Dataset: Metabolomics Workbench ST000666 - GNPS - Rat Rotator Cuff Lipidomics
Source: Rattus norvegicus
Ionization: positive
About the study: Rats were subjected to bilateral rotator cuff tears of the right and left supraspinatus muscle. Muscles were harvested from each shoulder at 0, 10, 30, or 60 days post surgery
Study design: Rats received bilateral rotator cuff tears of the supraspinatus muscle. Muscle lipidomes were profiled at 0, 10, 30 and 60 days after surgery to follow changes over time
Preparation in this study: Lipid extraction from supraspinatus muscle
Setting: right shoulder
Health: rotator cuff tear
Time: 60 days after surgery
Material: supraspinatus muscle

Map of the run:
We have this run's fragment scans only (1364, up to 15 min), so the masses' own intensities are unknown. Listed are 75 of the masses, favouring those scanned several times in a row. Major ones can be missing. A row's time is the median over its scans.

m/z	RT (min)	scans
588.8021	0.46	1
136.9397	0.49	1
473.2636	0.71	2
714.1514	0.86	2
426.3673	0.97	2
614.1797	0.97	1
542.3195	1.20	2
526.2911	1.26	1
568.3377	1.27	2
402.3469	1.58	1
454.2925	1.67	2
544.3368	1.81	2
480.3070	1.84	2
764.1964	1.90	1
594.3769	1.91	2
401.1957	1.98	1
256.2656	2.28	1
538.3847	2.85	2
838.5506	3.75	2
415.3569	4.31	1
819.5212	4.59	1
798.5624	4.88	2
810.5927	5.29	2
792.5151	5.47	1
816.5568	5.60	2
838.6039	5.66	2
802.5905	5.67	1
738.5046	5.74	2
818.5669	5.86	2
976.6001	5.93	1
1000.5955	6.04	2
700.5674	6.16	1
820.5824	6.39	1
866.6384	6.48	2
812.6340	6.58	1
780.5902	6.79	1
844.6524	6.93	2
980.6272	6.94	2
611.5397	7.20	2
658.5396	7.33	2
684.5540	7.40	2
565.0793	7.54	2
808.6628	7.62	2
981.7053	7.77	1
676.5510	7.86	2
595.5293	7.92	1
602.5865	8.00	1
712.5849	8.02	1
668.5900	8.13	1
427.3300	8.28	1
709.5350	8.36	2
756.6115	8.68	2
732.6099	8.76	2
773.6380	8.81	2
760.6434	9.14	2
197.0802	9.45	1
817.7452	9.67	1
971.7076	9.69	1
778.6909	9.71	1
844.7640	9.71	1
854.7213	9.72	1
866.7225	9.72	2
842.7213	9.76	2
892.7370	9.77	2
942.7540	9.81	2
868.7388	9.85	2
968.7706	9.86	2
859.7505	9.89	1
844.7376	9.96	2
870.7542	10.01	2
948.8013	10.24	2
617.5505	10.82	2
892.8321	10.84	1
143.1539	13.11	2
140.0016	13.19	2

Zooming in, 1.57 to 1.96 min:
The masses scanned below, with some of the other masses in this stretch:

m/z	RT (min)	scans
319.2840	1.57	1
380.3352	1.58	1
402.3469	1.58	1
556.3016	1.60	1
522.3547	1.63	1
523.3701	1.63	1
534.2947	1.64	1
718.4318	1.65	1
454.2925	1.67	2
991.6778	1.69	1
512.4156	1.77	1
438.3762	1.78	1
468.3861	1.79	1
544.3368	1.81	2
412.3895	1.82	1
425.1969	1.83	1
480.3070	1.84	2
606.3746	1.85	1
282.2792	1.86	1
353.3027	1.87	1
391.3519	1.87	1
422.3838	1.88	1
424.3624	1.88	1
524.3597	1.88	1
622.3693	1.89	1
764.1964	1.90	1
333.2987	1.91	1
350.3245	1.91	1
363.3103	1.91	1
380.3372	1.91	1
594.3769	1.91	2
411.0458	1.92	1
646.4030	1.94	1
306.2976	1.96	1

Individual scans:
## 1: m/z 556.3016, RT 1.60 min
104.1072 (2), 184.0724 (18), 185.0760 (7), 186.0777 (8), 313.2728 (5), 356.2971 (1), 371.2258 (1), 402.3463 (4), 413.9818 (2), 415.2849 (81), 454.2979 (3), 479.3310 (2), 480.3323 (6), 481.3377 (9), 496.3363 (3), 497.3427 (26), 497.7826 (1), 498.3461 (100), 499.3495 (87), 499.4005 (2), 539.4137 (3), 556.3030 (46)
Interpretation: Best ion formula, uncertain: C28H47NO8P+. This scan alone may not settle the call. Some main peaks are unassigned, so the spectrum may be mixed.

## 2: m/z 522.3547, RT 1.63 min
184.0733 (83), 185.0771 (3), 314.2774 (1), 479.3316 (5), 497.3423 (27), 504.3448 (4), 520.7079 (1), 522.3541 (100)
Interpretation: Composition C26H53NO7P+; not identified further. Likely class: Glycerophospholipids.
Assigned peaks: 184.0733: C5H15NO4P+; 504.3448: C26H51NO6P+; 522.3541: C26H53NO7P+ precursor

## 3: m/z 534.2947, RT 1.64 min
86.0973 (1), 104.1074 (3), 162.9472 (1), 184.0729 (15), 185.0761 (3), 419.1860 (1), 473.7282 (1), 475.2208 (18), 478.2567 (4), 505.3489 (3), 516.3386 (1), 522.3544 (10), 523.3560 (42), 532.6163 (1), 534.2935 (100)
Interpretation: Best ion formula, uncertain: C24H50KNO7P+. This ion alone may not settle the call.

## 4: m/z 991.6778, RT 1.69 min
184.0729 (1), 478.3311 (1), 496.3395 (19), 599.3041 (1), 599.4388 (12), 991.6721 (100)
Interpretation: Tentatively the lipid LPC 16:0 (C24H50NO7P, [2M+H]+). This ion alone may not settle the call.
Assigned peaks: 184.0729: C5H15NO4P+; 991.6721: C48H101N2O14P2+ precursor

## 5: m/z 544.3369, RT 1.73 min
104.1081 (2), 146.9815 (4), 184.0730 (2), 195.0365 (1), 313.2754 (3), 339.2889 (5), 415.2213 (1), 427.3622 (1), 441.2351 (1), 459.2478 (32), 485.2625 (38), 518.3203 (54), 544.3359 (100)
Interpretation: Ion C26H52NNaO7P+, likely [M+Na]+ of C26H52NO7P; structure open. Likely class: Glycerophospholipids.
Assigned peaks: 146.9815: C2H5NaO4P+; 313.2754: C19H37O3+; 339.2889: C21H39O3+; 459.2478: C21H41NaO7P+; 485.2625: C23H43NaO7P+; 518.3203: C24H50NNaO7P+; 544.3359: C26H52NNaO7P+ precursor

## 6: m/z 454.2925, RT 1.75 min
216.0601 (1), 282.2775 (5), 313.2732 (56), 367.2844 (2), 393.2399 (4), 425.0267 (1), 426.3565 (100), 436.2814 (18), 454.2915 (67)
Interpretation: lysophosphatidylethanolamine; LPE 16:0; C21H44NO7P; [M+H]+. Branching and the place of the chain on the backbone are not determined.
Assigned peaks: 282.2775: C18H36NO+; 313.2732: C19H37O3+; 393.2399: C19H38O6P+; 436.2814: C21H43NO6P+; 454.2915: C21H45NO7P+ precursor

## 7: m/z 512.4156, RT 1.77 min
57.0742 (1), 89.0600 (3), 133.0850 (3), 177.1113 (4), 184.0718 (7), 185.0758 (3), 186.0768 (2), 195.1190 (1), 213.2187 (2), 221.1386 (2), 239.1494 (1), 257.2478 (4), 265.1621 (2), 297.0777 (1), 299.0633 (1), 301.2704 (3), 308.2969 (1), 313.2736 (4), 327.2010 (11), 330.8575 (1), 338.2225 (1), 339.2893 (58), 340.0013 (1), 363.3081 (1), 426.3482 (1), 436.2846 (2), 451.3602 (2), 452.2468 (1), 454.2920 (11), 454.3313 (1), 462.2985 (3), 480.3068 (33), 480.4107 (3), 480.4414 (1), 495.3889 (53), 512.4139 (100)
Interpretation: Composition C26H58NO8+; not identified further. This scan alone may not settle the call.

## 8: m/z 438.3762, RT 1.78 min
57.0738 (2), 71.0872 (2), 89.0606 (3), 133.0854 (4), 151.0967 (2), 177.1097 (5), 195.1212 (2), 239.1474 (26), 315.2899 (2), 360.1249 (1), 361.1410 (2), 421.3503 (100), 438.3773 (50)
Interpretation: Ion C23H52NO6+, likely [M+NH4]+ of C23H48O6; structure open. Likely class: Organooxygen compounds.
Ranked candidates for C23H48O6 [M+NH4]+: 2-[2-[2-[2-(2-tridecoxyethoxy)ethoxy]ethoxy]ethoxy]ethanol, CCCCCCCCCCCCCOCCOCCOCCOCCOCCO: 0.13; CC(C)CCCCCCCCCCOCCOCCOCCOCCOCCO: 0.09; CCCCCCCCCCC(C)COCCOCCOCCOCCOCCO (in silico): 0.03; other: 0.75
Assigned peaks: 239.1474: C10H23O6+; 421.3503: C23H49O6+; 438.3773: C23H52NO6+ precursor

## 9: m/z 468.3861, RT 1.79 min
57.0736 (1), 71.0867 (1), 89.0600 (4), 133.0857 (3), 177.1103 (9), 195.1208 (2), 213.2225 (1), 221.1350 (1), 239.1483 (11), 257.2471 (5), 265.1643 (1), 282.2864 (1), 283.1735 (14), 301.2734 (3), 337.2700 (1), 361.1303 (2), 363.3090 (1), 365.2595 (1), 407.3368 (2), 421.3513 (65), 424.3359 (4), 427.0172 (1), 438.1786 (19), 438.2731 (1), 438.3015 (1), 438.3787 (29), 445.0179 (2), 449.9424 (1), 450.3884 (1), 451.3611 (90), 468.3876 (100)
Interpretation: [M+NH4]+ of C24H50O7; a weak lead is Hexaethylene glycol monododecyl ether, CCCCCCCCCCCCOCCOCCOCCOCCOCCOCCO or something close to it. Likely class: Organooxygen compounds.
Assigned peaks: 239.1483: C10H23O6+; 257.2471: C16H33O2+; 283.1735: C12H27O7+; 421.3513: C23H49O6+; 451.3611: C24H51O7+; 468.3876: C24H54NO7+ precursor

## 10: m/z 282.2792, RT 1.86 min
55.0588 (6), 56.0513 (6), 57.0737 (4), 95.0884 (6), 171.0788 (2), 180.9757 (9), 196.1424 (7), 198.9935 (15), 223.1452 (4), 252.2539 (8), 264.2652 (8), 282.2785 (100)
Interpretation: Best ion formula, uncertain: C18H36NO+. Possibly formed in the source.

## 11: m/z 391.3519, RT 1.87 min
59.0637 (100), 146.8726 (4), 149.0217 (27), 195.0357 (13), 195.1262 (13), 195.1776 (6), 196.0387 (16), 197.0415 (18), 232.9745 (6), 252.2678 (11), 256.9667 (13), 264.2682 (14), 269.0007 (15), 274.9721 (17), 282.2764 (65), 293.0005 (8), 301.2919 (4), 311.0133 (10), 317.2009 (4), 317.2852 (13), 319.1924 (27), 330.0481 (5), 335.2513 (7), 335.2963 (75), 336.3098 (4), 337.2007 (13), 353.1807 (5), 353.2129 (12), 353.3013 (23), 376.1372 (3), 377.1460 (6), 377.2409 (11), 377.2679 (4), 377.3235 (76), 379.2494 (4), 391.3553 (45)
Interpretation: Best ion formula, uncertain: C21H47N2O4+. This ion alone may not settle the call. Some main peaks are unassigned, so the spectrum may be mixed.

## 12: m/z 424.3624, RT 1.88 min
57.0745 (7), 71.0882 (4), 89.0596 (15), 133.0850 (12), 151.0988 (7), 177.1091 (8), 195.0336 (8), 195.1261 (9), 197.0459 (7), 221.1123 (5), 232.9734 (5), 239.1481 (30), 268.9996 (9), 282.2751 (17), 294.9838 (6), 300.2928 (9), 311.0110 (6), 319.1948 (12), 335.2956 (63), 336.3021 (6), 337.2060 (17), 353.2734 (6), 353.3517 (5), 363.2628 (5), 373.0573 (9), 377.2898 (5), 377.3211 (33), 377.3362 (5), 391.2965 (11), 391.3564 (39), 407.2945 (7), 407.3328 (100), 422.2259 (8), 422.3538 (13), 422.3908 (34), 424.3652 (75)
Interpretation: Best ion formula, uncertain: C22H50NO6+.

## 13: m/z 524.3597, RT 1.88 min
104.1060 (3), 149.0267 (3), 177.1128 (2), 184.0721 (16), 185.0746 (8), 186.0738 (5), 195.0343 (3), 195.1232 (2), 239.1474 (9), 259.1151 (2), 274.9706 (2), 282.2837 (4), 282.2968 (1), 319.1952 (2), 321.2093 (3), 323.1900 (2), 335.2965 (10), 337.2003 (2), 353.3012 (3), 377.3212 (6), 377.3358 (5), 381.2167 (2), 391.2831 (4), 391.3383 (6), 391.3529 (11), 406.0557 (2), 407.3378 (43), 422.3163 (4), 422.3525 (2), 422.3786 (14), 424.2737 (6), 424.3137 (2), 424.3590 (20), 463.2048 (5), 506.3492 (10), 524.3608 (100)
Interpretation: Mass differences fit H2O to 506.3492. Small ions: 104.1060 C5H14NO+.

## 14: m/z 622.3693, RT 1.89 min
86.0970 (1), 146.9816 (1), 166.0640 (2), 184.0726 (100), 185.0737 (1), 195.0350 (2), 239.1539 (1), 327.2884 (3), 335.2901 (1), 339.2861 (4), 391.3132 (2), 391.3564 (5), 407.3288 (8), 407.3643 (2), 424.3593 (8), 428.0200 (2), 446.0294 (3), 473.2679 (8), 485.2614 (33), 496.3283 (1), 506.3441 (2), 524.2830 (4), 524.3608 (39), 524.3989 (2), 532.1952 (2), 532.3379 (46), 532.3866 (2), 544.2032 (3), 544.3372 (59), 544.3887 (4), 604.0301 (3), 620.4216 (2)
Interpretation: Tentatively the lipid PC 22:2;O2 (C30H56NO10P, [M+H]+).
Assigned peaks: 184.0726: C5H15NO4P+; 391.3564: C26H47O2+; 424.3593: C29H46NO+; 473.2679: C24H42O7P+; 524.3608: C29H50NO7+; 532.3379: C27H51NO7P+; 544.3372: C28H51NO7P+

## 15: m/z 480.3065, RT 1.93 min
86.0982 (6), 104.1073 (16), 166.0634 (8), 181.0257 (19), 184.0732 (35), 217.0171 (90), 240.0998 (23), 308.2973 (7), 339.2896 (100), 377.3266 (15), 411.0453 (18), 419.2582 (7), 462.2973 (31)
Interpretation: Composition C23H47NO7P+; not identified further. Likely class: Glycerophospholipids.
Assigned peaks: 104.1073: C5H14NO+; 166.0634: C5H13NO3P+; 181.0257: C5H10O5P+; 184.0732: C5H15NO4P+; 240.0998: C8H19NO5P+; 339.2896: C21H39O3+; 462.2973: C23H45NO6P+

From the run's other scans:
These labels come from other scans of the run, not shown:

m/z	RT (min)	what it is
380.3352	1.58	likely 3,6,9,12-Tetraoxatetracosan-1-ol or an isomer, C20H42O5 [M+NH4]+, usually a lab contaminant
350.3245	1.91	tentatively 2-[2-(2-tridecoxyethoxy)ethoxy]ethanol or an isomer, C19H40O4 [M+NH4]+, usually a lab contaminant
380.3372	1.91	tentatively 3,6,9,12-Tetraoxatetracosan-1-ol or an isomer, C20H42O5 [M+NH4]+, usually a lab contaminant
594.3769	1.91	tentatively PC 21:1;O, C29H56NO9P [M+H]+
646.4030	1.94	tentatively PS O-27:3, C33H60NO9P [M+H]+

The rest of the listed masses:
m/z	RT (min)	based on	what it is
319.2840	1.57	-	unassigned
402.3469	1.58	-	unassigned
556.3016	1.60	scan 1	tentatively C28H47NO8P+ (the spectrum may be mixed)
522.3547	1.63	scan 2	C26H53NO7P+
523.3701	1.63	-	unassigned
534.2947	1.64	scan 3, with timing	probably [M+K]+ of the molecule that gives 991.6778 (tentatively LPC 16:0)
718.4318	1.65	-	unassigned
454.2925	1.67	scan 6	LPE 16:0, C21H44NO7P [M+H]+
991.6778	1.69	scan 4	tentatively LPC 16:0, C24H50NO7P [2M+H]+
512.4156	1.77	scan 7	probably C26H58NO8+, in a PEG-type series, so probably a contaminant
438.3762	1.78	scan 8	probably C23H48O6 [M+NH4]+, in a PEG-type series, so probably a contaminant
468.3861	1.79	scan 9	tentatively Hexaethylene glycol monododecyl ether or an isomer, C24H50O7 [M+NH4]+, usually a lab contaminant
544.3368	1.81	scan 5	probably C26H52NO7P [M+Na]+
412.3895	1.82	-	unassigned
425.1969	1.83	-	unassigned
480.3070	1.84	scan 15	C23H47NO7P+
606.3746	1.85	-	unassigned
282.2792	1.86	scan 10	tentatively C18H36NO+
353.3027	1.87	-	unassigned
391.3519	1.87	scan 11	tentatively C21H47N2O4+ (the spectrum may be mixed)
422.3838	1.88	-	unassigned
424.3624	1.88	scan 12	tentatively C22H50NO6+, in a PEG-type series, so probably a contaminant
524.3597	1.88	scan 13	unassigned
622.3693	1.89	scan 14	tentatively PC 22:2;O2, C30H56NO10P [M+H]+
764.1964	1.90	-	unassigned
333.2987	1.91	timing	probably [M+H]+ of the molecule that gives 350.3245 (tentatively 2-[2-(2-tridecoxyethoxy)ethoxy]ethanol or an isomer), usually a lab contaminant
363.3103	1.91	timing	probably [M+H]+ of the molecule that gives 380.3372 (tentatively 3,6,9,12-Tetraoxatetracosan-1-ol or an isomer), usually a lab contaminant
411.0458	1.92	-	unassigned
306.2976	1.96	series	probably an ethoxylated polymer, one of a series with steps of C2H4O

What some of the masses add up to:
- At 1.69 min, 2 masses probably come from one molecule, tentatively LPC 16:0 (C24H50NO7P): 991.6778 [2M+H]+ and 534.2947 [M+K]+.
- At 1.91 min, 2 masses probably come from one molecule, tentatively 2-[2-(2-tridecoxyethoxy)ethoxy]ethanol or an isomer (C19H40O4), usually a lab contaminant: 350.3245 [M+NH4]+ and 333.2987 [M+H]+.
- At 1.91 min, 2 masses probably come from one molecule, tentatively 3,6,9,12-Tetraoxatetracosan-1-ol or an isomer (C20H42O5), usually a lab contaminant: 380.3372 [M+NH4]+ and 363.3103 [M+H]+.